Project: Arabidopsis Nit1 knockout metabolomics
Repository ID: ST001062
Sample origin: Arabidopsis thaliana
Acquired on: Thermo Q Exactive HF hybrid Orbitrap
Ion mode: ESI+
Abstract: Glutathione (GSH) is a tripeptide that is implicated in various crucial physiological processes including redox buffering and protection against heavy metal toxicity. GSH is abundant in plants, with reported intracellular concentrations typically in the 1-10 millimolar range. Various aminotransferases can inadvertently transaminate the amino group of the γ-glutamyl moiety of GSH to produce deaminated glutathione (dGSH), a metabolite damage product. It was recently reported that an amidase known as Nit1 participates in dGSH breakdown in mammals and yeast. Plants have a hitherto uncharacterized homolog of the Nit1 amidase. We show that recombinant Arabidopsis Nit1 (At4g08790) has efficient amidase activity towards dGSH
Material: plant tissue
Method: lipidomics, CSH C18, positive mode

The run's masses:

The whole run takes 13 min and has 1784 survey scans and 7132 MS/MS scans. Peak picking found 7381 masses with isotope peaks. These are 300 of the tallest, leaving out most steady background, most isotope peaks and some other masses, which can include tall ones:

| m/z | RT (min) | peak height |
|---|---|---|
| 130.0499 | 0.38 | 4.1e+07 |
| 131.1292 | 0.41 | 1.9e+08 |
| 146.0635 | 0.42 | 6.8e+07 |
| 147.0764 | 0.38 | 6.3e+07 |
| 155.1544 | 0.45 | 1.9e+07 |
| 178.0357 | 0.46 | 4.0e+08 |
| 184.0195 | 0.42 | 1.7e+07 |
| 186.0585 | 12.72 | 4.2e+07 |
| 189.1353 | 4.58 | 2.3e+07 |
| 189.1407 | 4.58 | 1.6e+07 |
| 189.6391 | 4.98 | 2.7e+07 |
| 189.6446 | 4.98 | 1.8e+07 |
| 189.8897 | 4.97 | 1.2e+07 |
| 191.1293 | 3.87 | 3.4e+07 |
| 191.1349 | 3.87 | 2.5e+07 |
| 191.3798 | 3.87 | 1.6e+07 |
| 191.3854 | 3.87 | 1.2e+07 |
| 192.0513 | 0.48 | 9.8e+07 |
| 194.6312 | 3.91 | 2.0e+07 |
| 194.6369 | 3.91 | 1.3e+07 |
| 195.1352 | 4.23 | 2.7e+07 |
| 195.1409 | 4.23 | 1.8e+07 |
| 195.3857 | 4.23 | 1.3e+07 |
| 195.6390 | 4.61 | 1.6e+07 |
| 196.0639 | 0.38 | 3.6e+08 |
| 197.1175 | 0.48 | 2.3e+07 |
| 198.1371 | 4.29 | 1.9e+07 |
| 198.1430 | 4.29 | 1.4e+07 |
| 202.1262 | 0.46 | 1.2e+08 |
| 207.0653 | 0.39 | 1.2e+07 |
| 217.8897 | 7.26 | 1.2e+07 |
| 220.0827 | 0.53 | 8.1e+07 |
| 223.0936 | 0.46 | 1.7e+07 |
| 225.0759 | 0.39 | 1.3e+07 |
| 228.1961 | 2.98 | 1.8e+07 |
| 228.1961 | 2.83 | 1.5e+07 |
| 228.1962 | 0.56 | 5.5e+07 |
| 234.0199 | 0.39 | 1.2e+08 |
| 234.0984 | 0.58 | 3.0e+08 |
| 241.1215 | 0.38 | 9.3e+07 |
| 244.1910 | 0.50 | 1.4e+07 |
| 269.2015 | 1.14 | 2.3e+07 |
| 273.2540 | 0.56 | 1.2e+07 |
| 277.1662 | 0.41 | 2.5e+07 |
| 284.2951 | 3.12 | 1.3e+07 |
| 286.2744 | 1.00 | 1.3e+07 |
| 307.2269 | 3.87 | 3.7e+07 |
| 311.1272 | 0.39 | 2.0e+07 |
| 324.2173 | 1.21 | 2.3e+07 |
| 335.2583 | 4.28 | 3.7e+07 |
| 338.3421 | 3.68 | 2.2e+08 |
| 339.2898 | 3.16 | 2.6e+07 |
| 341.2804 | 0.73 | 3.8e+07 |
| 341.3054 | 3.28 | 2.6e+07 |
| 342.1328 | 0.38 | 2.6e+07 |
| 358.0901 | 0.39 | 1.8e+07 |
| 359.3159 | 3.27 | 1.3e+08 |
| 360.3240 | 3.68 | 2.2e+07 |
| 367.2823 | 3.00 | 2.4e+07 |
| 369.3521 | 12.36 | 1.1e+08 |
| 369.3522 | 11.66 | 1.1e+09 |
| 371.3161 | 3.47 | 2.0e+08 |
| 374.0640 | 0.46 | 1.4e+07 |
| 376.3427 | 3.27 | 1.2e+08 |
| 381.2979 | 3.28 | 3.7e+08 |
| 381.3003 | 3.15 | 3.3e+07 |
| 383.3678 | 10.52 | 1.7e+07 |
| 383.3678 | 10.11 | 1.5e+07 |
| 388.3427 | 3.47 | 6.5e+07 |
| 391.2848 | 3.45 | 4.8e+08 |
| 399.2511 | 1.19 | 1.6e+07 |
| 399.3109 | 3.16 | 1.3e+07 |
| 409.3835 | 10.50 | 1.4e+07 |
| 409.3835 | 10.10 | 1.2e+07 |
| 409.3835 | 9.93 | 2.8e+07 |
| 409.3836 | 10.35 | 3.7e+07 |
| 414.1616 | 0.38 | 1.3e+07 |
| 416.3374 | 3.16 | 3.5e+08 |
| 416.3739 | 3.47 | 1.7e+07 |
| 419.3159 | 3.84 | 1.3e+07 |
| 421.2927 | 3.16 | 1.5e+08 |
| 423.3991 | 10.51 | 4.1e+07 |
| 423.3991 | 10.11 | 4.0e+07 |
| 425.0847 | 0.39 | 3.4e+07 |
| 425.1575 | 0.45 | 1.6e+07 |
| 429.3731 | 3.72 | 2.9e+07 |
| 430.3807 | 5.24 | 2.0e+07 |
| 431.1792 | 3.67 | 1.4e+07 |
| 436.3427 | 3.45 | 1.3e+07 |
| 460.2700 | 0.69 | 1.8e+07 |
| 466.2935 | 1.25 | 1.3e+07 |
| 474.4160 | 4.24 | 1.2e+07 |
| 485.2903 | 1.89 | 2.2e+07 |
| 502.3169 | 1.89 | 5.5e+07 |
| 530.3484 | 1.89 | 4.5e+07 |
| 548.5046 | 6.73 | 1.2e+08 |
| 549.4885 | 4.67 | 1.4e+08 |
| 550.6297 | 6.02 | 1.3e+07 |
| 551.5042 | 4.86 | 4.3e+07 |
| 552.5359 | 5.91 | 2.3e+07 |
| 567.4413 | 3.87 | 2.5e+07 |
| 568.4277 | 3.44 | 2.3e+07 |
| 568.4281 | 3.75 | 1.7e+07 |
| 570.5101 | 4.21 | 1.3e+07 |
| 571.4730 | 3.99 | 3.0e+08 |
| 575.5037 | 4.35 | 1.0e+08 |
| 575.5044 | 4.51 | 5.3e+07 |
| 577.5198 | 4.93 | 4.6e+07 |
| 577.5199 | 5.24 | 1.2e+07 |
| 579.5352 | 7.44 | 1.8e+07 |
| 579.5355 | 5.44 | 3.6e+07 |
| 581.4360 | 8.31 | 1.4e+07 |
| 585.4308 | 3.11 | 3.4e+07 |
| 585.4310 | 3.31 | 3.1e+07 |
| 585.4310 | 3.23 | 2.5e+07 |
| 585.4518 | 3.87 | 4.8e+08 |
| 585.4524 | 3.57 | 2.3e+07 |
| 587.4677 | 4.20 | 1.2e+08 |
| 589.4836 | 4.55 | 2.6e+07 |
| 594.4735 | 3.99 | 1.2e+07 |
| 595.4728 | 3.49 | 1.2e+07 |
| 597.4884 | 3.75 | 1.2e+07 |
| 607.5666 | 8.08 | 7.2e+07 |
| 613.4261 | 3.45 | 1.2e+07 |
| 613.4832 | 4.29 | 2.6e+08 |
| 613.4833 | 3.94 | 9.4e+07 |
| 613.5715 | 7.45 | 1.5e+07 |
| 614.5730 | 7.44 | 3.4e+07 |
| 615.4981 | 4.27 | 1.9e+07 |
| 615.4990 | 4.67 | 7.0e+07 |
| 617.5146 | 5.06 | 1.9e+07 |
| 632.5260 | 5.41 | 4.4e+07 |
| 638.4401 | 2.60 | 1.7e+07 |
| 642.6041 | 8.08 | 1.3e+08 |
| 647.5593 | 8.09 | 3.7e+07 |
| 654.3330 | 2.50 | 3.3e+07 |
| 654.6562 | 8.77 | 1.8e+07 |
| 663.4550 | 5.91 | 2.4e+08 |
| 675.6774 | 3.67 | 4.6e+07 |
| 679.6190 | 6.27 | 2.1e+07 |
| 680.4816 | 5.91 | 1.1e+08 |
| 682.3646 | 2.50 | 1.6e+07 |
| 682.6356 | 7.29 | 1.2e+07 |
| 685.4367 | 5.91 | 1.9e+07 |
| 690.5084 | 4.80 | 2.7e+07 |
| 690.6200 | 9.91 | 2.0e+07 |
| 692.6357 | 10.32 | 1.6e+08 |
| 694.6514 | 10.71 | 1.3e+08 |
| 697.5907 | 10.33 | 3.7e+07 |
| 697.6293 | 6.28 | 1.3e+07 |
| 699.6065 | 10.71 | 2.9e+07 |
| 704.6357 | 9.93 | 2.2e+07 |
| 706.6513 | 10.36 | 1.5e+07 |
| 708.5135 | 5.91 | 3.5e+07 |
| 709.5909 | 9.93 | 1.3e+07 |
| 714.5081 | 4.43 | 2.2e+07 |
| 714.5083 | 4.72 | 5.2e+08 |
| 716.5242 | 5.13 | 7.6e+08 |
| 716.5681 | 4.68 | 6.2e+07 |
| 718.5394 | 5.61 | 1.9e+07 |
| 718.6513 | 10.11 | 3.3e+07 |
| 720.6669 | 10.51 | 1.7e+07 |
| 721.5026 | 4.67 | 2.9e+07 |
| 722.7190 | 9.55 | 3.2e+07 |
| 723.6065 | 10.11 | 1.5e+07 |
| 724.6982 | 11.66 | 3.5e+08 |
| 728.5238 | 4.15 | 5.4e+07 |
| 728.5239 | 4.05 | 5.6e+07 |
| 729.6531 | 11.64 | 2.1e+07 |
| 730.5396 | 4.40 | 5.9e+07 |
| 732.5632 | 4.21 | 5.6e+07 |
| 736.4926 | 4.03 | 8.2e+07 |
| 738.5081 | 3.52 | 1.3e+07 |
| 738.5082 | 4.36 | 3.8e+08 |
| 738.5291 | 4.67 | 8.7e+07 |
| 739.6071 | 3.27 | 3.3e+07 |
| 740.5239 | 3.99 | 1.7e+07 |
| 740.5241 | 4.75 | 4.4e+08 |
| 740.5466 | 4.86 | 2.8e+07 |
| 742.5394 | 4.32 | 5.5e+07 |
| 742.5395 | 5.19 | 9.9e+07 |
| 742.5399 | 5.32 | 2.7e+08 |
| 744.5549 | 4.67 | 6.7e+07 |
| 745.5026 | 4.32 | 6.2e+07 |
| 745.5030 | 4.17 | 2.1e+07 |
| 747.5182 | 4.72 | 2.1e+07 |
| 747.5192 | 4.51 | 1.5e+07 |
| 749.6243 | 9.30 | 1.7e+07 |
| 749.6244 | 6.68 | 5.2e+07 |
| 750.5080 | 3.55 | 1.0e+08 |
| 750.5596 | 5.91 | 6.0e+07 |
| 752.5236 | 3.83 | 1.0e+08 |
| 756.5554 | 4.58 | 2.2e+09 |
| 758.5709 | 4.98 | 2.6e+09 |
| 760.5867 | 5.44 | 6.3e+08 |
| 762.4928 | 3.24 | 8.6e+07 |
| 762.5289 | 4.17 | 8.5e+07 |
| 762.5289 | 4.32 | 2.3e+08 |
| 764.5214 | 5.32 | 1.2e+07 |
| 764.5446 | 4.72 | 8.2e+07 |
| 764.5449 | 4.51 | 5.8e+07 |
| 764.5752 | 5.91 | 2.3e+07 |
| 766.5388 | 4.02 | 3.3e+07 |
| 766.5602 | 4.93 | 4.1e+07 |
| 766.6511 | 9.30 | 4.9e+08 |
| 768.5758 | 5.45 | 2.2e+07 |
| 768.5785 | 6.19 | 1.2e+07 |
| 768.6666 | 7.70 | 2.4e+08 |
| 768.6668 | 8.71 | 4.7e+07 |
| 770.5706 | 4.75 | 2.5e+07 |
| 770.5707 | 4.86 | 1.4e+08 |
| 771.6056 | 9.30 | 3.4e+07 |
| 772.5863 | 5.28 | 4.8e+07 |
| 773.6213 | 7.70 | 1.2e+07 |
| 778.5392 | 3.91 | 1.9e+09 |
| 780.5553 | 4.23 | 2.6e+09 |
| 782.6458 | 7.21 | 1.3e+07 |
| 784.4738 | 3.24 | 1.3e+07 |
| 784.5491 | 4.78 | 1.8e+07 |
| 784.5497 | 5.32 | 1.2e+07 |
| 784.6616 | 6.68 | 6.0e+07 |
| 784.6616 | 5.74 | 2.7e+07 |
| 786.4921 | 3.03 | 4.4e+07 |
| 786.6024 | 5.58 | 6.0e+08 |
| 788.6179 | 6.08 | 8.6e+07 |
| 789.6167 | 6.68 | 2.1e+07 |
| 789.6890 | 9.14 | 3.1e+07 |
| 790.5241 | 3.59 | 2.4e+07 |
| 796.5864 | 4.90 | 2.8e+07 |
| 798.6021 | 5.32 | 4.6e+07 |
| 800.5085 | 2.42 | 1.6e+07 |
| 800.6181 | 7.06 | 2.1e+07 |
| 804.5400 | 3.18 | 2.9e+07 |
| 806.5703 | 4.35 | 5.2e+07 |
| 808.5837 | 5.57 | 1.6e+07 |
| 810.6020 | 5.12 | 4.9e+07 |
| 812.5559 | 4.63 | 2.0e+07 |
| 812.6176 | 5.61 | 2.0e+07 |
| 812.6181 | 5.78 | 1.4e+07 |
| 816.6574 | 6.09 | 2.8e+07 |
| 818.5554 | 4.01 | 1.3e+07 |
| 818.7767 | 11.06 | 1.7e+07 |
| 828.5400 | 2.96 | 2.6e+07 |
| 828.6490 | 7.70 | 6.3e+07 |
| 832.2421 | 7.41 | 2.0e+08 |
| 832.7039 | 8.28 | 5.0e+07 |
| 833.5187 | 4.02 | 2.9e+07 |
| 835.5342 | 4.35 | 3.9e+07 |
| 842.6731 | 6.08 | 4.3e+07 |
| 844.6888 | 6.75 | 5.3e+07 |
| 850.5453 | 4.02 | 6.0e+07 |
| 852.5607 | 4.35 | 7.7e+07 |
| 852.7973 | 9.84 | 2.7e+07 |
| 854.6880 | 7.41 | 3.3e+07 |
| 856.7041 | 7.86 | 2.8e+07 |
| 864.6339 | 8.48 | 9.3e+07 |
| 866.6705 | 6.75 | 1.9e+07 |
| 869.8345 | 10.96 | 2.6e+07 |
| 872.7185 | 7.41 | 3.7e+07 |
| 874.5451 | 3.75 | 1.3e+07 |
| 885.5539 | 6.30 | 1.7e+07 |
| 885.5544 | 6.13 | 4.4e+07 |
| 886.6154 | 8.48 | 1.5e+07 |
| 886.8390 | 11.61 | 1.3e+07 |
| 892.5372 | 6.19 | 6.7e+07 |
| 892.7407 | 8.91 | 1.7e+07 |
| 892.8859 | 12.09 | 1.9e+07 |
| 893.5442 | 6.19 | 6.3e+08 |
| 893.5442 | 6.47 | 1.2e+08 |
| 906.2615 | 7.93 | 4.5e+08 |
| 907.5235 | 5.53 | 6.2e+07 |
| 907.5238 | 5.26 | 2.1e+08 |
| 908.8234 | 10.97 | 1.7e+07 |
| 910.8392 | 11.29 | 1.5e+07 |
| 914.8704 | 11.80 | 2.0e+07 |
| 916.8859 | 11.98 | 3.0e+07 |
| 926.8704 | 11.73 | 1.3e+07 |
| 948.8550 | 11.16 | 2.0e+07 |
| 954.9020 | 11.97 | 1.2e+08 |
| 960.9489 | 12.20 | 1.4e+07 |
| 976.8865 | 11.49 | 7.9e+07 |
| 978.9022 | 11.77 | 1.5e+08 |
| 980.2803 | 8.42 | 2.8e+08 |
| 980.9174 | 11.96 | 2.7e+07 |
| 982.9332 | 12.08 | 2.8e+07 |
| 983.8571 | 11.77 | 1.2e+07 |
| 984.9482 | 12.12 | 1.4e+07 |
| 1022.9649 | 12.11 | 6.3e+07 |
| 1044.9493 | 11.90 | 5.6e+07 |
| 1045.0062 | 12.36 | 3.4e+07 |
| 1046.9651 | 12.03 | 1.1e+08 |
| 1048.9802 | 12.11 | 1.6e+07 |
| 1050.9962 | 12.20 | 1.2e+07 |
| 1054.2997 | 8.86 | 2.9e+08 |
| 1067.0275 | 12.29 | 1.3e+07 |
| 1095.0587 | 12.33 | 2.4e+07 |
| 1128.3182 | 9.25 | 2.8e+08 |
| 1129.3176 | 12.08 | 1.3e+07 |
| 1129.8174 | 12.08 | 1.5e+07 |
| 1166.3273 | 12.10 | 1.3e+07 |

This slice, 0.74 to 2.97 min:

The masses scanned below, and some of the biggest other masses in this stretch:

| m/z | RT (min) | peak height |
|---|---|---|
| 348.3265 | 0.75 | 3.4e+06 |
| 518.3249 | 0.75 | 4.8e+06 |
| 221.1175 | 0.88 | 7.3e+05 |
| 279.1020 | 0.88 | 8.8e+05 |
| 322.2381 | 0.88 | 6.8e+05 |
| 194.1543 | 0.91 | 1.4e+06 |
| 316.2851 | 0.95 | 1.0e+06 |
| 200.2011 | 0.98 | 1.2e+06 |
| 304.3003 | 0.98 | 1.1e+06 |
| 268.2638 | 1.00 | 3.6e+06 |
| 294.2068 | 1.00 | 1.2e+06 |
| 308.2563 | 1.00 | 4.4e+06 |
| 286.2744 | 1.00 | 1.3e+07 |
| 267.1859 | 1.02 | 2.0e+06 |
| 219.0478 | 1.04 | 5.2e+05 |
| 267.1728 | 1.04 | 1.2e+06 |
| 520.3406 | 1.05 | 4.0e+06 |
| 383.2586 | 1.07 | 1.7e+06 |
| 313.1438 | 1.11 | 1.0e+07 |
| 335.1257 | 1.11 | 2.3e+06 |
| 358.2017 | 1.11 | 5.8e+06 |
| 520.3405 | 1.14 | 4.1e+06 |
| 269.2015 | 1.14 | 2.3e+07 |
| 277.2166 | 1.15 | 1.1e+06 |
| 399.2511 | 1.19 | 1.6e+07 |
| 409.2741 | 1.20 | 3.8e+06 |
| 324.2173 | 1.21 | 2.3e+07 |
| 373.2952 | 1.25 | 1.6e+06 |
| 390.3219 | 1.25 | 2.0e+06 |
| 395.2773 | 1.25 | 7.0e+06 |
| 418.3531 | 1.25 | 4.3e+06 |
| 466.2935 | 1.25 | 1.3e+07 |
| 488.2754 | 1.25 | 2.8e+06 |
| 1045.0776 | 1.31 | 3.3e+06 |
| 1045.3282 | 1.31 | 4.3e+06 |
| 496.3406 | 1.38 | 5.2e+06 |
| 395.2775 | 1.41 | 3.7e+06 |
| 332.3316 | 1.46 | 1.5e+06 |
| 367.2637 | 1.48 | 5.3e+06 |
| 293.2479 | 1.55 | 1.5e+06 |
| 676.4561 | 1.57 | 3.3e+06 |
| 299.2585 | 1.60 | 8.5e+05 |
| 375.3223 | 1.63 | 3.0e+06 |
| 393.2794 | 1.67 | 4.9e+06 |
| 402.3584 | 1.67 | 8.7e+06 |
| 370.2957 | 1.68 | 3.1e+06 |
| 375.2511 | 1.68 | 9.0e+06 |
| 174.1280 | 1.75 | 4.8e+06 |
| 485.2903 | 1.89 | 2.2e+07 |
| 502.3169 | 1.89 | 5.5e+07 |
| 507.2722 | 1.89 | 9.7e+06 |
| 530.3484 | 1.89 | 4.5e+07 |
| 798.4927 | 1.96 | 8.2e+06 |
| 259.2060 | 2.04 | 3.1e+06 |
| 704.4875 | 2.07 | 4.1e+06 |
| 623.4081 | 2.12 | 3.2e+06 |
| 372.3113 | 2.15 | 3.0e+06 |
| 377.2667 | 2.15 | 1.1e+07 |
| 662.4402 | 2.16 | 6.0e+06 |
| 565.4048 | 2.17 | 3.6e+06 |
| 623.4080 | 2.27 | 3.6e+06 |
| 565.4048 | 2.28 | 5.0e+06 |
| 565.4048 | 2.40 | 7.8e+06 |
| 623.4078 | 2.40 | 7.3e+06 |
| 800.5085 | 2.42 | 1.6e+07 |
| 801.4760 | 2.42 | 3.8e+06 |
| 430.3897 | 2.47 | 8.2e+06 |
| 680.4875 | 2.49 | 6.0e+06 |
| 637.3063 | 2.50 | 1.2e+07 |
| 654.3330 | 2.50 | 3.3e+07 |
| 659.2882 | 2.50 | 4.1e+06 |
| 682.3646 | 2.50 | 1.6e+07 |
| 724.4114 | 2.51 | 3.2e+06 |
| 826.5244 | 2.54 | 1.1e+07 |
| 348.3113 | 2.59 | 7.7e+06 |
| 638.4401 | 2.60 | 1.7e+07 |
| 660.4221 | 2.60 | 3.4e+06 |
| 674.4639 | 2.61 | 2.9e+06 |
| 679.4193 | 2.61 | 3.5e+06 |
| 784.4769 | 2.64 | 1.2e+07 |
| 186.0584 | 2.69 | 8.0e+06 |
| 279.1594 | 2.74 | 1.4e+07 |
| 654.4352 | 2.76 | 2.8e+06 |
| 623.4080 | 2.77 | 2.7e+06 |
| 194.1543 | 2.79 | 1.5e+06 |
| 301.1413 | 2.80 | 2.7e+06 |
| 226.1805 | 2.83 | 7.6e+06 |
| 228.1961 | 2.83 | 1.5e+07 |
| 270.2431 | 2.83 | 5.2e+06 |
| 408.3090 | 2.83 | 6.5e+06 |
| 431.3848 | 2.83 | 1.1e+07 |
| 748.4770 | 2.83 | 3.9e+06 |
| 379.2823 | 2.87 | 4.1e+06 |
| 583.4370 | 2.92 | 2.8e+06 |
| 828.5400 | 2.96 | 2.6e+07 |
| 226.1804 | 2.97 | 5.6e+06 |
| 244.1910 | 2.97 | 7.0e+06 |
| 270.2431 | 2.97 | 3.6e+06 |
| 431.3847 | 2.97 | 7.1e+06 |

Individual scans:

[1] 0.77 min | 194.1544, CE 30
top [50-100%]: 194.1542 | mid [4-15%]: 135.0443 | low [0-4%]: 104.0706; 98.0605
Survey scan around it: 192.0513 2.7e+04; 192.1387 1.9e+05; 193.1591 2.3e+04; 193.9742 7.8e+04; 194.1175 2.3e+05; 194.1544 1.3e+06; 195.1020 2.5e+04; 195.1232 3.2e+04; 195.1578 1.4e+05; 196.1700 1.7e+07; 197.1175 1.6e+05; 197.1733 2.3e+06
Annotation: Ion formula probably C12H20NO+. Another ion of the same compound would help confirm this.

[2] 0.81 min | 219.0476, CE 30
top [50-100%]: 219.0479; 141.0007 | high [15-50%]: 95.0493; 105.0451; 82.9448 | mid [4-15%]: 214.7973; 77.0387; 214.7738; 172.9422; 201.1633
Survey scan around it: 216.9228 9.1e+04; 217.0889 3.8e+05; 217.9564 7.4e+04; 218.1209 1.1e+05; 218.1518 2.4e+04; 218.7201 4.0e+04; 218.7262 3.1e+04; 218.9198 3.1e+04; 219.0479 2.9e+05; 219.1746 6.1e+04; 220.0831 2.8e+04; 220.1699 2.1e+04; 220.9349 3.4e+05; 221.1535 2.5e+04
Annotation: [M+H]+ of C12H10O2S; best candidate, uncertain: Diphenylsulfone, O=S(=O)(c1ccccc1)c1ccccc1. The call may need more than this one scan. (p = 0.64).
Assigned peaks: 77.0387 C6H5+ (loss of C6H6O2S); 95.0493 C6H7O+ (loss of C6H4OS); 141.0007 C6H5O2S+ (loss of C6H6); 219.0479 C12H11O2S+ precursor
Candidates for C12H10O2S [M+H]+, with the chance of each: Diphenylsulfone, O=S(=O)(c1ccccc1)c1ccccc1 64%; none of these 36%

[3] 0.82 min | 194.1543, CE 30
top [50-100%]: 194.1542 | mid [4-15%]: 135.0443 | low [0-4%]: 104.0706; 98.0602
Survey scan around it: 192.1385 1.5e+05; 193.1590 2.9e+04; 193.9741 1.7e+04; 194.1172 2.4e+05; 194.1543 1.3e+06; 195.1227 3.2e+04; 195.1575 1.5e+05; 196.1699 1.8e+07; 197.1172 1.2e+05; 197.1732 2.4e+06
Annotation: Ion formula probably C12H20NO+. Another ion of the same compound would help confirm this.

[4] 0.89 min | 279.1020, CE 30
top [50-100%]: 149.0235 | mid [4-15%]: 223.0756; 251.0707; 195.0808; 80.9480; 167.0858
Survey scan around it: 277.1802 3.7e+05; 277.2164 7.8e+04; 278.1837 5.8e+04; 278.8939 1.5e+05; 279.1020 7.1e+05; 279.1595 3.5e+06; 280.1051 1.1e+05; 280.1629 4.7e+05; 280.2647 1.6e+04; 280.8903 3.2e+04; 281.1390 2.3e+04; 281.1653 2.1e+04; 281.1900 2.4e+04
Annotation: Ion formula probably C18H15O3+. (p = 0.79) The spectrum may be mixed.
Assigned peaks: 149.0235 C8H5O3+ (loss of C10H10); 167.0858 C13H11+ (loss of C5H4O3); 195.0808 C14H11O+ (loss of C4H4O2); 223.0756 C15H11O2+ (loss of C3H4O); 251.0707 C16H11O3+ (loss of C2H4)

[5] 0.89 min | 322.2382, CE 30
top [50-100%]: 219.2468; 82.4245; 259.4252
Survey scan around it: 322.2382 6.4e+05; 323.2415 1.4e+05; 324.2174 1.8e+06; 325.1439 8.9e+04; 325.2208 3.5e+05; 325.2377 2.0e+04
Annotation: Composition C19H32NO3+; not identified further. This scan alone may not settle the call. Much of the strong signal is not assigned to this ion.

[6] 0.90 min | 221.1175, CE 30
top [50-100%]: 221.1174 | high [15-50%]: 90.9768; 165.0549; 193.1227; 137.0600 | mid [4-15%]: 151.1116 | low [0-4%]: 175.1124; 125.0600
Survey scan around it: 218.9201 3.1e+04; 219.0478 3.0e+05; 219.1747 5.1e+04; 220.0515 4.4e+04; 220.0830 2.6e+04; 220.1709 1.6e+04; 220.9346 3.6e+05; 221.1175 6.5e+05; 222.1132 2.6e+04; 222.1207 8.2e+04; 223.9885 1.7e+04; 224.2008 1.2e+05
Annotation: Composition C13H17O3+; not identified further. This scan alone may not settle the call. (p = 0.97).
Assigned peaks: 125.0600 C7H9O2+ (loss of C6H8O); 137.0600 C8H9O2+ (loss of C5H8O); 151.1116 C10H15O+ (loss of C3H2O2); 165.0549 C9H9O3+ (loss of C4H8); 175.1124 C12H15O+ (loss of CH2O2); 193.1227 C12H17O2+ (loss of CO); 221.1174 C13H17O3+ precursor

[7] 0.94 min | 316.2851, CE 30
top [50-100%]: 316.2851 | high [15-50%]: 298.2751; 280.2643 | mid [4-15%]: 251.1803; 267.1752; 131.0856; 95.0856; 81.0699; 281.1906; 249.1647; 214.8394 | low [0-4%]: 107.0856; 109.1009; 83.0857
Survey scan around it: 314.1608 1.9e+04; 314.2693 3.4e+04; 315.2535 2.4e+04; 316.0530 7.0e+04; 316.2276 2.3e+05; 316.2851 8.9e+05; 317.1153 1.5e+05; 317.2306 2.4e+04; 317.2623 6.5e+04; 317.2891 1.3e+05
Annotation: Ion C18H38NO3+, likely [M+H]+ of C18H37NO3; structure open. (p = 0.85).
Assigned peaks: 81.0699 C6H9+; 83.0857 C6H11+; 95.0856 C7H11+; 107.0856 C8H11+; 109.1009 C8H13+; 131.0856 C10H11+; 280.2643 C18H34NO+ (loss of 2 H2O); 298.2751 C18H36NO2+ (loss of H2O); 316.2851 C18H38NO3+ precursor

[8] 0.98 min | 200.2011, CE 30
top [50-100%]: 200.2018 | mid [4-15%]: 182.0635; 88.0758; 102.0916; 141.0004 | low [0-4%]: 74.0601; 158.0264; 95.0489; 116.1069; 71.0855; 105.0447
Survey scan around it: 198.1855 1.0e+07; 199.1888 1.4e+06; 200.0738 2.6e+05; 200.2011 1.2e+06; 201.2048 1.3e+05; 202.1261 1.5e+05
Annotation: Composition C12H26NO+; not identified further.

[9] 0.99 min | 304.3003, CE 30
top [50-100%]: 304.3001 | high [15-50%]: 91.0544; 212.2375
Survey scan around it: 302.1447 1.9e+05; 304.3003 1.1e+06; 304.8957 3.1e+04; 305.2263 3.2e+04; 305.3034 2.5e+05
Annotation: Benzododecinium, CCCCCCCCCCCC[N+](C)(C)Cc1ccccc1 or a close isomer (C21H38N, [M]+). (p = 0.97).
Assigned peaks: 91.0544 C7H7+; 212.2375 C14H30N+ (loss of C7H8); 304.3001 C21H38N+ precursor

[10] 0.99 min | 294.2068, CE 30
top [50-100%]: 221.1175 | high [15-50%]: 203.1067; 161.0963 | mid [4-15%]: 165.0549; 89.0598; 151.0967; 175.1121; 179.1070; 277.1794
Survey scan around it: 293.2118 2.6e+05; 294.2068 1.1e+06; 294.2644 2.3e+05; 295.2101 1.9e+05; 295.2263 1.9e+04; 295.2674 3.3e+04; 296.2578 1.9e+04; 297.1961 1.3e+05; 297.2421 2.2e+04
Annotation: Composition C17H28NO3+; not identified further. (p = 1.00).
Assigned peaks: 161.0963 C11H13O+ (loss of C6H15NO2); 165.0549 C9H9O3+ (loss of C8H19N); 175.1121 C12H15O+ (loss of C5H13NO2); 179.1070 C11H15O2+ (loss of C6H13NO); 221.1175 C13H17O3+ (loss of C4H11N); 277.1794 C17H25O3+ (loss of NH3)

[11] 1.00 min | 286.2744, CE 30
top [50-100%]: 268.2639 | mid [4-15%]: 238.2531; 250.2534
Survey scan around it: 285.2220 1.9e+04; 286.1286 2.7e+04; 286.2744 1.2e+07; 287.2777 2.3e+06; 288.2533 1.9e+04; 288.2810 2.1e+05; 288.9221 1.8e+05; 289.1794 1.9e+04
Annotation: Ion C17H36NO2+, likely [M+H]+ of C17H35NO2; structure open. (p = 1.00). Likely class: Organooxygen compounds.
Assigned peaks: 238.2531 C16H32N+ (loss of CH4O2); 250.2534 C17H32N+ (loss of 2 H2O); 268.2639 C17H34NO+ (loss of H2O)

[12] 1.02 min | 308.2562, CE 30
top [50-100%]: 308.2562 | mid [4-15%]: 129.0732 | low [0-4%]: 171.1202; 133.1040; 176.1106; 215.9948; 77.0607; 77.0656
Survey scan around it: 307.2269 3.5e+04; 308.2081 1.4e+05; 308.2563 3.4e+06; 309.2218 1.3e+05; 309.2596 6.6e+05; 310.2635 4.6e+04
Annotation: Comes out with scan 11, and together they fit one molecule, C17H35NO2, as [M+H]+ there and [M+Na]+ here. So this ion is probably C17H35NNaO2+.

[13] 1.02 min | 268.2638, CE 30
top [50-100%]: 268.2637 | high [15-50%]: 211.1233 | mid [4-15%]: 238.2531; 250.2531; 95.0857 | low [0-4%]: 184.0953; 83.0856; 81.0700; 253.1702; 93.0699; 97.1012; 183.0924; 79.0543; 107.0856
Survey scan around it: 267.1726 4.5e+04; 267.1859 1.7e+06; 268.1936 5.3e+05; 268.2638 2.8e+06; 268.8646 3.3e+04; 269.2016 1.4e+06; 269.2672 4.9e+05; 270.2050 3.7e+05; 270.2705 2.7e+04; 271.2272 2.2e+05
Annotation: Elutes with scan 11, and the two masses fit one molecule, C17H35NO2, as [M+H]+ there and [M+H-H2O]+ here. So this ion is probably C17H34NO+.
Assigned peaks: 79.0543 C6H7+; 81.0700 C6H9+ (loss of C11H25NO); 83.0856 C6H11+ (loss of C11H23NO); 93.0699 C7H9+; 95.0857 C7H11+ (loss of C10H23NO); 97.1012 C7H13+ (loss of C10H21NO); 107.0856 C8H11+; 238.2531 C16H32N+ (loss of CH2O); 250.2531 C17H32N+ (loss of H2O); 268.2637 C17H34NO+ precursor

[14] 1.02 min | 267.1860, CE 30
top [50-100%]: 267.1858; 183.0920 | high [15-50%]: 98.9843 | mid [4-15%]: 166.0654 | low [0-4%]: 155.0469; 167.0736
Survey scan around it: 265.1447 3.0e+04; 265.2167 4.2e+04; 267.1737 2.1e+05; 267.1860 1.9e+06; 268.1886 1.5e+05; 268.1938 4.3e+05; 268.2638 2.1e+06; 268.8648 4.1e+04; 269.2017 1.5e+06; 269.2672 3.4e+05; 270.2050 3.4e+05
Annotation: Ion C18H23N2+, likely [M+H]+ of C18H22N2; structure open. (p = 0.91).
Assigned peaks: 166.0654 C12H8N+ (loss of C6H15N); 183.0920 C12H11N2+ (loss of C6H12); 267.1858 C18H23N2+ precursor

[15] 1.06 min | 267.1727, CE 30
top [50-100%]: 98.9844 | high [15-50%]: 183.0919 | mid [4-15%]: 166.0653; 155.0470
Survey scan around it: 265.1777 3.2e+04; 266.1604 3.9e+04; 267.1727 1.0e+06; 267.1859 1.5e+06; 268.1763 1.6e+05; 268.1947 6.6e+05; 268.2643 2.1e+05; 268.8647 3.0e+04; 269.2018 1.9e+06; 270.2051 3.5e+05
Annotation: [M+H]+ of C12H27O4P, probably Tributyl phosphate, CCCCOP(=O)(OCCCC)OCCCC. (p = 0.86) The spectrum may be mixed.
Assigned peaks: 98.9844 H4O4P+ (loss of C12H24); 155.0470 C4H12O4P+ (loss of C8H16)
Candidates for C12H27O4P [M+H]+, with the chance of each: Tributyl phosphate, CCCCOP(=O)(OCCCC)OCCCC 86%; Triisobutyl phosphate, CC(C)COP(=O)(OCC(C)C)OCC(C)C 9%; none of these 5%

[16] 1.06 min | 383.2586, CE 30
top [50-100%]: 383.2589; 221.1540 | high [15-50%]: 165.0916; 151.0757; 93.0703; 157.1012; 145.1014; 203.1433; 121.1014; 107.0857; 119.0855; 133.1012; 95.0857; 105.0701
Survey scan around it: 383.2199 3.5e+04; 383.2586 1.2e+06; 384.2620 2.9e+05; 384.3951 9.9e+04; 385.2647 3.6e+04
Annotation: Composition C25H35O3+; not identified further. (p = 1.00).
Assigned peaks: 93.0703 C7H9+; 95.0857 C7H11+; 105.0701 C8H9+; 107.0857 C8H11+; 119.0855 C9H11+; 121.1014 C9H13+; 133.1012 C10H13+; 145.1014 C11H13+; 151.0757 C9H11O2+; 157.1012 C12H13+; 165.0916 C10H13O2+; 203.1433 C14H19O+ (loss of C11H16O2); 221.1540 C14H21O2+ (loss of C11H14O); 383.2589 C25H35O3+ precursor

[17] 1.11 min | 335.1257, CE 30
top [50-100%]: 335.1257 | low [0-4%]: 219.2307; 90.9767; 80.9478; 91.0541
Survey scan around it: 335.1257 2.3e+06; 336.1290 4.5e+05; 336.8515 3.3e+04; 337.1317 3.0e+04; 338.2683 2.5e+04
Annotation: Composition C19H20NaO4+; not identified further. Another ion of the same compound would help confirm this.

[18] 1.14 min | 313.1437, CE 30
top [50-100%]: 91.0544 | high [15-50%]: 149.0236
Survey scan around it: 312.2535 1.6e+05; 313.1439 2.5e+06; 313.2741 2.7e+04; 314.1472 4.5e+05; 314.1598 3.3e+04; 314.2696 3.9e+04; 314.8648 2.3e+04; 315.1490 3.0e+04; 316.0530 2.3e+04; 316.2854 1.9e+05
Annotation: Benzyl butyl phthalate, CCCCOC(=O)c1ccccc1C(=O)OCc1ccccc1 or a close isomer (C19H20O4, [M+H]+). (p = 0.97).
Assigned peaks: 91.0544 C7H7+; 149.0236 C8H5O3+ (loss of C11H16O)

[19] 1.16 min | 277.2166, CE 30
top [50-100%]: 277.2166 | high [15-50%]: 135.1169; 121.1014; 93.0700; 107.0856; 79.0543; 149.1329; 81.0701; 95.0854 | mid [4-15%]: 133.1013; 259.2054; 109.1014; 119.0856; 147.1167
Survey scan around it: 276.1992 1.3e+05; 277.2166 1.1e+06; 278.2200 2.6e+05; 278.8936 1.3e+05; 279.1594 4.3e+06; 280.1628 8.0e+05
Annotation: Composition C18H29O2+; not identified further. (p = 1.00).
Assigned peaks: 79.0543 C6H7+ (loss of C12H22O2); 81.0701 C6H9+ (loss of C12H20O2); 93.0700 C7H9+ (loss of C11H20O2); 95.0854 C7H11+ (loss of C11H18O2); 107.0856 C8H11+ (loss of C10H18O2); 109.1014 C8H13+ (loss of C10H16O2); 119.0856 C9H11+ (loss of C9H18O2); 121.1014 C9H13+ (loss of C9H16O2); 133.1013 C10H13+ (loss of C8H16O2); 135.1169 C10H15+ (loss of C8H14O2); 147.1167 C11H15+ (loss of C7H14O2); 149.1329 C11H17+ (loss of C7H12O2); 259.2054 C18H27O+ (loss of H2O); 277.2166 C18H29O2+ precursor

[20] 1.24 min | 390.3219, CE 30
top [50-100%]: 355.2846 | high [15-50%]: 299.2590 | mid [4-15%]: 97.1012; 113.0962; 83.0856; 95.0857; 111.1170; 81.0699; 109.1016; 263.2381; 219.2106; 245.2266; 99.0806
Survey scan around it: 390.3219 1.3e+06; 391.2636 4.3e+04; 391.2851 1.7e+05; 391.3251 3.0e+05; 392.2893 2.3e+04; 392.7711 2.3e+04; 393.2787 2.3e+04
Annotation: Likely the lipid MG 18:1;O (C21H40O5, [M+NH4]+). (p = 0.71).
Assigned peaks: 81.0699 C6H9+; 83.0856 C6H11+; 95.0857 C7H11+; 97.1012 C7H13+; 99.0806 C6H11O+; 109.1016 C8H13+; 111.1170 C8H15+; 113.0962 C7H13O+; 245.2266 C18H29+; 263.2381 C18H31O+; 299.2590 C18H35O3+ (loss of C3H9NO2); 355.2846 C21H39O4+ (loss of H2O + NH3)

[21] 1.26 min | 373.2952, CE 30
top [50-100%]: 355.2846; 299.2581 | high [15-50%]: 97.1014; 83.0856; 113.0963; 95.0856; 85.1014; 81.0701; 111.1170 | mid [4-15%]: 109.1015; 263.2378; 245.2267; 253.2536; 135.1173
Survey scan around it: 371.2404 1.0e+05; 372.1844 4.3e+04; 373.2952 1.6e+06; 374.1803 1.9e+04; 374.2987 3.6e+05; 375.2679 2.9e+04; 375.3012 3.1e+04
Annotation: Appears at about the same time as scan 20, and together they fit one molecule, C21H40O5, as [M+NH4]+ there and [M+H]+ here. So this ion is probably C21H41O5+.
Assigned peaks: 81.0701 C6H9+; 83.0856 C6H11+; 85.1014 C6H13+; 95.0856 C7H11+; 97.1014 C7H13+; 109.1015 C8H13+; 111.1170 C8H15+; 113.0963 C7H13O+; 135.1173 C10H15+; 245.2267 C18H29+; 253.2536 C17H33O+ (loss of C4H8O4); 263.2378 C18H31O+; 299.2581 C18H35O3+ (loss of C3H6O2); 355.2846 C21H39O4+ (loss of H2O)

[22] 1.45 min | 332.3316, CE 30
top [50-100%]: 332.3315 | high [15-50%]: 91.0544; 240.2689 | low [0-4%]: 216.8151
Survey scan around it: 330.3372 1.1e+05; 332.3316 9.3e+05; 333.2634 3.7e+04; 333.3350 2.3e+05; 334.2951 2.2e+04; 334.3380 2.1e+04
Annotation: Composition C23H42N+; not identified further. (p = 1.00). Likely class: Benzene and substituted derivatives.
Assigned peaks: 91.0544 C7H7+; 240.2689 C16H34N+ (loss of C7H8); 332.3315 C23H42N+ precursor

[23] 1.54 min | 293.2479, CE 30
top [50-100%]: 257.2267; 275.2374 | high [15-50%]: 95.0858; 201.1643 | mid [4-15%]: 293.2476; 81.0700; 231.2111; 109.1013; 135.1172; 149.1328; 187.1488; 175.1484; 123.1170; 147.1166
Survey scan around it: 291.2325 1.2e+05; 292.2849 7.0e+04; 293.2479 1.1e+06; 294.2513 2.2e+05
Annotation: Ion C19H33O2+, likely [M+H]+ of C19H32O2; structure open. (p = 0.86).
Assigned peaks: 81.0700 C6H9+; 95.0858 C7H11+ (loss of C12H22O2); 109.1013 C8H13+ (loss of C11H20O2); 123.1170 C9H15+ (loss of C10H18O2); 135.1172 C10H15+ (loss of C9H18O2); 147.1166 C11H15+ (loss of C8H18O2); 149.1328 C11H17+ (loss of C8H16O2); 175.1484 C13H19+ (loss of C6H14O2); 231.2111 C17H27+ (loss of C2H6O2); 257.2267 C19H29+ (loss of 2 H2O); 275.2374 C19H31O+ (loss of H2O); 293.2476 C19H33O2+ precursor

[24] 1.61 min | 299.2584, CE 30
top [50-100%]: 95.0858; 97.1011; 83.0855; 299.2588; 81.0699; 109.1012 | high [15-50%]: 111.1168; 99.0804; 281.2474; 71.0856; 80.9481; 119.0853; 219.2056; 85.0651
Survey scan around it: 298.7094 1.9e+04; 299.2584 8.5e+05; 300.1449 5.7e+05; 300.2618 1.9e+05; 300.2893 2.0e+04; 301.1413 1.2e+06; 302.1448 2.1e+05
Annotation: Composition C18H35O3+; not identified further. (p = 1.00).
Assigned peaks: 71.0856 C5H11+; 81.0699 C6H9+; 83.0855 C6H11+; 85.0651 C5H9O+; 95.0858 C7H11+; 97.1011 C7H13+; 99.0804 C6H11O+; 109.1012 C8H13+ (loss of C10H22O3); 111.1168 C8H15+ (loss of C10H20O3); 119.0853 C9H11+; 281.2474 C18H33O2+ (loss of H2O); 299.2588 C18H35O3+ precursor

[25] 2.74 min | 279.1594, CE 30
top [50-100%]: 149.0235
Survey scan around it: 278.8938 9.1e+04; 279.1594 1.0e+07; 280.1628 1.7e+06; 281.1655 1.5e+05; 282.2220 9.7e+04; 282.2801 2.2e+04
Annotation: Tentatively Dibutyl phthalate, CCCCOC(=O)c1ccccc1C(=O)OCCCC or a related isomer (C16H22O4, [M+H]+). (p = 0.52).
Assigned peaks: 149.0235 C8H5O3+ (loss of C8H18O)
Candidates for C16H22O4 [M+H]+, with the chance of each: Dibutyl phthalate, CCCCOC(=O)c1ccccc1C(=O)OCCCC 47%; Diisobutyl phthalate, CC(C)COC(=O)c1ccccc1C(=O)OCC(C)C 4%; Octyl hydrogen phthalate, CCCCCCCCOC(=O)c1ccccc1C(=O)O 4%; none of these 45%

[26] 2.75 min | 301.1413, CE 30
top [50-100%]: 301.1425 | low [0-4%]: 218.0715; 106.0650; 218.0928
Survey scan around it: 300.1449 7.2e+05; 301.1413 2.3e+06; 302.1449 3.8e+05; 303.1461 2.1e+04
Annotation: Composition C16H22NaO4+; not identified further. Another ion of the same compound would help confirm this.

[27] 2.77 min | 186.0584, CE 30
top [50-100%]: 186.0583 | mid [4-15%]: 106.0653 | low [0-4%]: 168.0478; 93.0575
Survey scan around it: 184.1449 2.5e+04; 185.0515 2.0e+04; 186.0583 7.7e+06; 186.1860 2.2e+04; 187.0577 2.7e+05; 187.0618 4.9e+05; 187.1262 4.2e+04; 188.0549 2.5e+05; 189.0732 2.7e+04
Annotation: Ion formula probably C8H12NO2S+. The call may need more than this one scan. (p = 0.73).
Assigned peaks: 93.0575 C6H7N+•; 106.0653 C7H8N+ (loss of CH4O2S); 168.0478 C8H10NOS+ (loss of H2O); 186.0583 C8H12NO2S+ precursor

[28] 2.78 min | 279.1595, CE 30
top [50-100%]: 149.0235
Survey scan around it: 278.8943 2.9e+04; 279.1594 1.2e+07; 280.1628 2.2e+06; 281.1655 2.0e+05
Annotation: Tentatively Dibutyl phthalate, CCCCOC(=O)c1ccccc1C(=O)OCCCC or a related isomer (C16H22O4, [M+H]+). (p = 0.61).
Assigned peaks: 149.0235 C8H5O3+ (loss of C8H18O)
Candidates for C16H22O4 [M+H]+, with the chance of each: Dibutyl phthalate, CCCCOC(=O)c1ccccc1C(=O)OCCCC 48%; Diisobutyl phthalate, CC(C)COC(=O)c1ccccc1C(=O)OCC(C)C 7%; Octyl hydrogen phthalate, CCCCCCCCOC(=O)c1ccccc1C(=O)O 6%; none of these 39%

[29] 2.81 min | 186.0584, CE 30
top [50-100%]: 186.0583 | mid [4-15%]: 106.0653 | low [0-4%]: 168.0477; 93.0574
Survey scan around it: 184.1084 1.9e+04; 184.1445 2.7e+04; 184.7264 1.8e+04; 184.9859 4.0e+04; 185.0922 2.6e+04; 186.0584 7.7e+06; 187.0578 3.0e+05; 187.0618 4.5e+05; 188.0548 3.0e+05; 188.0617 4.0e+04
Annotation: Ion formula probably C8H12NO2S+. The call may need more than this one scan. (p = 0.73).
Assigned peaks: 93.0574 C6H7N+•; 106.0653 C7H8N+ (loss of CH4O2S); 168.0477 C8H10NOS+ (loss of H2O); 186.0583 C8H12NO2S+ precursor

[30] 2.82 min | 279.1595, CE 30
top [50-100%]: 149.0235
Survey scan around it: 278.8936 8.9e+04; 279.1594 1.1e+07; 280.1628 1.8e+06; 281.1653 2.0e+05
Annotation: Tentatively Dibutyl phthalate, CCCCOC(=O)c1ccccc1C(=O)OCCCC or a related isomer (C16H22O4, [M+H]+). (p = 0.62).
Assigned peaks: 149.0235 C8H5O3+ (loss of C8H18O)
Candidates for C16H22O4 [M+H]+, with the chance of each: Dibutyl phthalate, CCCCOC(=O)c1ccccc1C(=O)OCCCC 48%; Diisobutyl phthalate, CC(C)COC(=O)c1ccccc1C(=O)OCC(C)C 7%; Octyl hydrogen phthalate, CCCCCCCCOC(=O)c1ccccc1C(=O)O 6%; Butyl isobutyl phthalate, CCCCOC(=O)c1ccccc1C(=O)OCC(C)C 3%; none of these 36%

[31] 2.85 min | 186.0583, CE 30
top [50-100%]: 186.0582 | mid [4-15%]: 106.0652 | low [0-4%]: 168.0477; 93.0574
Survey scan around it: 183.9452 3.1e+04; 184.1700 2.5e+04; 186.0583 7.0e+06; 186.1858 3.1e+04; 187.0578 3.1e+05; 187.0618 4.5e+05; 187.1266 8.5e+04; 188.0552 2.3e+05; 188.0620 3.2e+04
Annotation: Ion formula probably C8H12NO2S+. The call may need more than this one scan. (p = 0.69).
Assigned peaks: 93.0574 C6H7N+•; 106.0652 C7H8N+ (loss of CH4O2S); 168.0477 C8H10NOS+ (loss of H2O); 186.0582 C8H12NO2S+ precursor

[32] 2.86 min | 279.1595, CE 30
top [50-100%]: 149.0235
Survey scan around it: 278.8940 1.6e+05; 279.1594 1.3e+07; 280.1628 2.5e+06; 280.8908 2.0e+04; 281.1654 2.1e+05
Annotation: Tentatively Dibutyl phthalate, CCCCOC(=O)c1ccccc1C(=O)OCCCC or a related isomer (C16H22O4, [M+H]+). (p = 0.61).
Assigned peaks: 149.0235 C8H5O3+ (loss of C8H18O)
Candidates for C16H22O4 [M+H]+, with the chance of each: Dibutyl phthalate, CCCCOC(=O)c1ccccc1C(=O)OCCCC 48%; Diisobutyl phthalate, CC(C)COC(=O)c1ccccc1C(=O)OCC(C)C 7%; Octyl hydrogen phthalate, CCCCCCCCOC(=O)c1ccccc1C(=O)O 6%; Butyl isobutyl phthalate, CCCCOC(=O)c1ccccc1C(=O)OCC(C)C 3%; none of these 36%

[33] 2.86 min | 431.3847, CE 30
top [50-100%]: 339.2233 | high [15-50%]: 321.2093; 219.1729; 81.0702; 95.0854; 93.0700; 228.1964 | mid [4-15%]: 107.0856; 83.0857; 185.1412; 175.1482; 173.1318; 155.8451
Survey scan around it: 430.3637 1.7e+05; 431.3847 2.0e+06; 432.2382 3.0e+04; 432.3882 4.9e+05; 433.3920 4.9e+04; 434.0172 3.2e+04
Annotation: Fragments with one fitting formula: 107.0856 C8H11+, 95.0854 C7H11+, 93.0700 C7H9+, 83.0857 C6H11+, 81.0702 C6H9+. No formula scored well. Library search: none.

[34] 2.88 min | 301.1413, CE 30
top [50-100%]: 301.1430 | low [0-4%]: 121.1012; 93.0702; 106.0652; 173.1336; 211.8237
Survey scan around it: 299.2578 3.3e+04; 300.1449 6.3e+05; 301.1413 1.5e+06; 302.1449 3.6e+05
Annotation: Tentatively Dibutyl phthalate, CCCCOC(=O)c1ccccc1C(=O)OCCCC or a related isomer (C16H22O4, [M+Na]+). Another ion of the same compound would help confirm this. (p = 0.58).
Assigned peaks: 93.0702 C7H9+; 121.1012 C9H13+ (loss of C7H9NaO4); 173.1336 C13H17+ (loss of C3H5NaO4); 301.1430 C16H22NaO4+ precursor

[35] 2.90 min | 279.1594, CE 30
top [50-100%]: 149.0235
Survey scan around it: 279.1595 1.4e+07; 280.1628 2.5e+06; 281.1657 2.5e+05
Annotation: Tentatively Dibutyl phthalate, CCCCOC(=O)c1ccccc1C(=O)OCCCC or a related isomer (C16H22O4, [M+H]+). (p = 0.62). Likely class: Benzene and substituted derivatives.
Assigned peaks: 149.0235 C8H5O3+ (loss of C8H18O)
Candidates for C16H22O4 [M+H]+, with the chance of each: Dibutyl phthalate, CCCCOC(=O)c1ccccc1C(=O)OCCCC 48%; Diisobutyl phthalate, CC(C)COC(=O)c1ccccc1C(=O)OCC(C)C 7%; Octyl hydrogen phthalate, CCCCCCCCOC(=O)c1ccccc1C(=O)O 6%; Butyl isobutyl phthalate, CCCCOC(=O)c1ccccc1C(=O)OCC(C)C 3%; none of these 36%

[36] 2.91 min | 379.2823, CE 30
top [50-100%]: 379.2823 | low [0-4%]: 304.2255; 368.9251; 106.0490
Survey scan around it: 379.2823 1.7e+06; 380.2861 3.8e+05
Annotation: Composition C21H40NaO4+; not identified further. Another ion of the same compound would help confirm this.

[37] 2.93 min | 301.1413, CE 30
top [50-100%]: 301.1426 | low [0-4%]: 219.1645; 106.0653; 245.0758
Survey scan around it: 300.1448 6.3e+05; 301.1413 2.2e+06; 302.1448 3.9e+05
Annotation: Composition C16H22NaO4+; not identified further. Another ion of the same compound would help confirm this.

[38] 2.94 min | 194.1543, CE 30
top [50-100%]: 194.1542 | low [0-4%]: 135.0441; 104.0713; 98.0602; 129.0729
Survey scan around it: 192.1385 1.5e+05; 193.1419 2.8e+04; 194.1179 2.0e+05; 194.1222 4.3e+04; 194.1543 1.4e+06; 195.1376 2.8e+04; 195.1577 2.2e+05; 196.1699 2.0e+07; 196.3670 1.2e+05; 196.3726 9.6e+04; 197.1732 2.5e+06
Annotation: Composition C12H20NO+; not identified further. May be an in-source fragment.

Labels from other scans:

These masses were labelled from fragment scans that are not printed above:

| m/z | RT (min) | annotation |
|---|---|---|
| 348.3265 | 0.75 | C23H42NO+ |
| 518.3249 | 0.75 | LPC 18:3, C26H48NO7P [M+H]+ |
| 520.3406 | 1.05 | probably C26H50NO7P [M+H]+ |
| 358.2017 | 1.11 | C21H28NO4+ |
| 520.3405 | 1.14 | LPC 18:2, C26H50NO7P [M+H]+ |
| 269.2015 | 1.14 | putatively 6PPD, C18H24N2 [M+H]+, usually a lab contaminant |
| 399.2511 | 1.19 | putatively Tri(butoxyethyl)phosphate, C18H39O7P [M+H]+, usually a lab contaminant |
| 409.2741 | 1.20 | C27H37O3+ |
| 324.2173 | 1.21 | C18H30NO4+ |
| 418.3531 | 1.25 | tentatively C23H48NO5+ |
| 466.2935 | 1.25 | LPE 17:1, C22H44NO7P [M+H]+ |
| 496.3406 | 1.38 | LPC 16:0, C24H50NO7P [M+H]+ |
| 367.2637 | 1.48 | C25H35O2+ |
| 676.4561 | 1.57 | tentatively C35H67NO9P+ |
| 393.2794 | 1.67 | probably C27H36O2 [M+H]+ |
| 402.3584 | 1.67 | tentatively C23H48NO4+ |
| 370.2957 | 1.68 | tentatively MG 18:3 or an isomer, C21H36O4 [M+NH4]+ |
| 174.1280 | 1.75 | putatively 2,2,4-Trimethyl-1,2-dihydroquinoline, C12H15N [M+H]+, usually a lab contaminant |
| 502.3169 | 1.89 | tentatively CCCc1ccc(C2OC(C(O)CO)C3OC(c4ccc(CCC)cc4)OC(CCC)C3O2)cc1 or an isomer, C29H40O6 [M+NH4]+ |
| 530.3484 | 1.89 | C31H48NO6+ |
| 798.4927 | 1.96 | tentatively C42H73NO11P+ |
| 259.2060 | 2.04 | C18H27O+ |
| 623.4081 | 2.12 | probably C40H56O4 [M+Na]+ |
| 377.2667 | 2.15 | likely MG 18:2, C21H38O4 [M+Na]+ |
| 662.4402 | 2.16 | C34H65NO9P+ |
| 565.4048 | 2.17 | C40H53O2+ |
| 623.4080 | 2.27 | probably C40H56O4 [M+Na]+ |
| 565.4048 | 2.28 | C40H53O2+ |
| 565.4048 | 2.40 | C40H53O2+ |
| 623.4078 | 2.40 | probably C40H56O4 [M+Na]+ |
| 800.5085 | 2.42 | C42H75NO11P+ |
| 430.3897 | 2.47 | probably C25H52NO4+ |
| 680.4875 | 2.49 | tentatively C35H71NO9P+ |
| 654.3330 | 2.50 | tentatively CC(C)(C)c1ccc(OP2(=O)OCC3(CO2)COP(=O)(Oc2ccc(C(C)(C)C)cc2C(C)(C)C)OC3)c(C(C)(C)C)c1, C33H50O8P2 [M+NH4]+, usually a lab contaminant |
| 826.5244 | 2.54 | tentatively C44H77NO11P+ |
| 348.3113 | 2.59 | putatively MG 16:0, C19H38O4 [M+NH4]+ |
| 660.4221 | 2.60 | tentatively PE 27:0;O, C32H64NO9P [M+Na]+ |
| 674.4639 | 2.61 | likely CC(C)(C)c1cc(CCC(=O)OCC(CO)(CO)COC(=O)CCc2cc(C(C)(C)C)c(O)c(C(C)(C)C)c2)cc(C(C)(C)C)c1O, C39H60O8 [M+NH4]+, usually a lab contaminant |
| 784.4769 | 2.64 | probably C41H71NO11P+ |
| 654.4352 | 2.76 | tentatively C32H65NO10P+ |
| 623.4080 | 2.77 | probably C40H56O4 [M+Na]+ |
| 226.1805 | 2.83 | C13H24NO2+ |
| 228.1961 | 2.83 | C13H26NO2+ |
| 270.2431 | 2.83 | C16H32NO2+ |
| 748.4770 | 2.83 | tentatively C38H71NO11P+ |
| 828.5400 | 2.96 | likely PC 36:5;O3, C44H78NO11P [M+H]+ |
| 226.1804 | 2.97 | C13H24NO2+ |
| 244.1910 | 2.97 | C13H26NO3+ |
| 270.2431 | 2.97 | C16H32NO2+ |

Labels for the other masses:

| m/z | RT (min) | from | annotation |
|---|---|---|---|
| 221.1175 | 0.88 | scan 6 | probably C13H17O3+ |
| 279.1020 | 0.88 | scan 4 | tentatively C18H15O3+ (the spectrum may be mixed) |
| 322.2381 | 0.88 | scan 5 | probably C19H32NO3+ (the spectrum may be mixed) |
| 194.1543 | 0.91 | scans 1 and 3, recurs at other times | tentatively C12H20NO+ (perhaps background, or a peak's tail) |
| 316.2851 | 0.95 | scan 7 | probably C18H37NO3 [M+H]+ |
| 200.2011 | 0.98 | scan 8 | probably C12H26NO+ |
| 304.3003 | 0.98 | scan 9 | Benzododecinium or an isomer, C21H38N [M]+, usually a lab contaminant |
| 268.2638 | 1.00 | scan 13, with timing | probably [M+H-H2O]+ of the molecule that gives 286.2744 (C17H35NO2) |
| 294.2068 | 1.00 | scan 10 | C17H28NO3+ |
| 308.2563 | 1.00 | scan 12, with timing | probably [M+Na]+ of the molecule that gives 286.2744 (C17H35NO2) |
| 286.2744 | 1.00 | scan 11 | probably C17H35NO2 [M+H]+ |
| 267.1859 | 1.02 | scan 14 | probably C18H22N2 [M+H]+ |
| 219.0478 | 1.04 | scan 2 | tentatively Diphenylsulfone, C12H10O2S [M+H]+, usually a lab contaminant |
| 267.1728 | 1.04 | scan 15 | likely Tributyl phosphate, C12H27O4P [M+H]+ (the spectrum may be mixed), usually a lab contaminant |
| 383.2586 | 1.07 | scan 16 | C25H35O3+ |
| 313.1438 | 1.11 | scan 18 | Benzyl butyl phthalate or an isomer, C19H20O4 [M+H]+, usually a lab contaminant |
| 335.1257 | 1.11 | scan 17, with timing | probably [M+Na]+ of the molecule that gives 313.1438 (Benzyl butyl phthalate or an isomer), usually a lab contaminant |
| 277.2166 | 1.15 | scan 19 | C18H29O2+ |
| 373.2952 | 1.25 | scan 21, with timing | probably [M+H]+ of the molecule that gives 390.3219 (likely MG 18:1;O) |
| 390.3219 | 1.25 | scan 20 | likely MG 18:1;O, C21H40O5 [M+NH4]+ |
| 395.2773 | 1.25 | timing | probably [M+Na]+ of the molecule that gives 390.3219 (likely MG 18:1;O) |
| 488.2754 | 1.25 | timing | probably [M+Na]+ of the molecule that gives 466.2935 (LPE 17:1) |
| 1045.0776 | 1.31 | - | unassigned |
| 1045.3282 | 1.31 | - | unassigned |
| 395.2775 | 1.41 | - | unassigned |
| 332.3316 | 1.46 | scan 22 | C23H42N+ |
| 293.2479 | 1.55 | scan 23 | probably C19H32O2 [M+H]+ |
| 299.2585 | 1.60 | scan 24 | C18H35O3+ |
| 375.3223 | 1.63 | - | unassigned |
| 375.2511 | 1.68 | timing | probably [M+Na]+ of the molecule that gives 370.2957 (tentatively MG 18:3 or an isomer) |
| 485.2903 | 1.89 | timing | probably [M+H]+ of the molecule that gives 502.3169 (C29H40O6) |
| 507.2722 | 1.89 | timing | probably [M+Na]+ of the molecule that gives 502.3169 (C29H40O6) |
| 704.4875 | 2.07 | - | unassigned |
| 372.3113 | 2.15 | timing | probably [M+NH4]+ of the molecule that gives 377.2667 (likely MG 18:2) |
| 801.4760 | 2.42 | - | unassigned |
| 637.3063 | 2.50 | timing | probably [M+H]+ of the molecule that gives 654.3330 (C33H50O8P2), usually a lab contaminant |
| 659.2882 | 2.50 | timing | probably [M+Na]+ of the molecule that gives 654.3330 (C33H50O8P2), usually a lab contaminant |
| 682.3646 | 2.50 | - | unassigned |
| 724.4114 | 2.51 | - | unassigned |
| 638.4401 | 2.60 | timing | probably [M+H]+ of the molecule that gives 660.4221 (tentatively PE 27:0;O) |
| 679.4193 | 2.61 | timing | probably [M+Na]+ of the molecule that gives 674.4639 (C39H60O8), usually a lab contaminant |
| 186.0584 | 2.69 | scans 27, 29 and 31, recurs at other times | tentatively C8H12NO2S+ (perhaps background, or a peak's tail) |
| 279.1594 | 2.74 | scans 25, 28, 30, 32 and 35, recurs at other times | tentatively Dibutyl phthalate or an isomer, C16H22O4 [M+H]+, usually a lab contaminant (perhaps background, or a peak's tail) |
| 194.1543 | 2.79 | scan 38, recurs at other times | probably C12H20NO+ (perhaps background, or a peak's tail) |
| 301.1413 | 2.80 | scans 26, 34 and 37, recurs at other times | tentatively Dibutyl phthalate or an isomer, C16H22O4 [M+Na]+, usually a lab contaminant (perhaps background, or a peak's tail) |
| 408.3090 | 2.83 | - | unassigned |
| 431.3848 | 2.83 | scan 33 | unassigned |
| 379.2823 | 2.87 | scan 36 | probably C21H40NaO4+ |
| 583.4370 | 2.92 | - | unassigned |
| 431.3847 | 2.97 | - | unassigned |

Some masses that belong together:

- At 1.00 min, 3 masses probably come from one molecule, C17H35NO2: 286.2744 [M+H]+, 308.2563 [M+Na]+ and 268.2638 [M+H-H2O]+.
- At 1.11 min, 2 masses probably come from one molecule, Benzyl butyl phthalate or an isomer (C19H20O4), usually a lab contaminant: 313.1438 [M+H]+ and 335.1257 [M+Na]+.
- At 1.25 min, 3 masses probably come from one molecule, likely MG 18:1;O (C21H40O5): 390.3219 [M+NH4]+, 373.2952 [M+H]+ and 395.2773 [M+Na]+.
- At 1.25 min, 2 masses probably come from one molecule, LPE 17:1 (C22H44NO7P): 466.2935 [M+H]+ and 488.2754 [M+Na]+.
- At 1.68 min, 2 masses probably come from one molecule, tentatively MG 18:3 or an isomer (C21H36O4): 370.2957 [M+NH4]+ and 375.2511 [M+Na]+.
- At 1.89 min, 3 masses probably come from one molecule, tentatively CCCc1ccc(C2OC(C(O)CO)C3OC(c4ccc(CCC)cc4)OC(CCC)C3O2)cc1 or an isomer (C29H40O6): 502.3169 [M+NH4]+, 485.2903 [M+H]+ and 507.2722 [M+Na]+.
- At 2.15 min, 2 masses probably come from one molecule, likely MG 18:2 (C21H38O4): 377.2667 [M+Na]+ and 372.3113 [M+NH4]+.
- At 2.50 min, 3 masses probably come from one molecule, tentatively CC(C)(C)c1ccc(OP2(=O)OCC3(CO2)COP(=O)(Oc2ccc(C(C)(C)C)cc2C(C)(C)C)OC3)c(C(C)(C)C)c1 (C33H50O8P2), usually a lab contaminant: 654.3330 [M+NH4]+, 637.3063 [M+H]+ and 659.2882 [M+Na]+.
- At 2.60 min, 2 masses probably come from one molecule, tentatively PE 27:0;O (C32H64NO9P): 660.4221 [M+Na]+ and 638.4401 [M+H]+.
- At 2.61 min, 2 masses probably come from one molecule, likely CC(C)(C)c1cc(CCC(=O)OCC(CO)(CO)COC(=O)CCc2cc(C(C)(C)C)c(O)c(C(C)(C)C)c2)cc(C(C)(C)C)c1O (C39H60O8), usually a lab contaminant: 674.4639 [M+NH4]+ and 679.4193 [M+Na]+.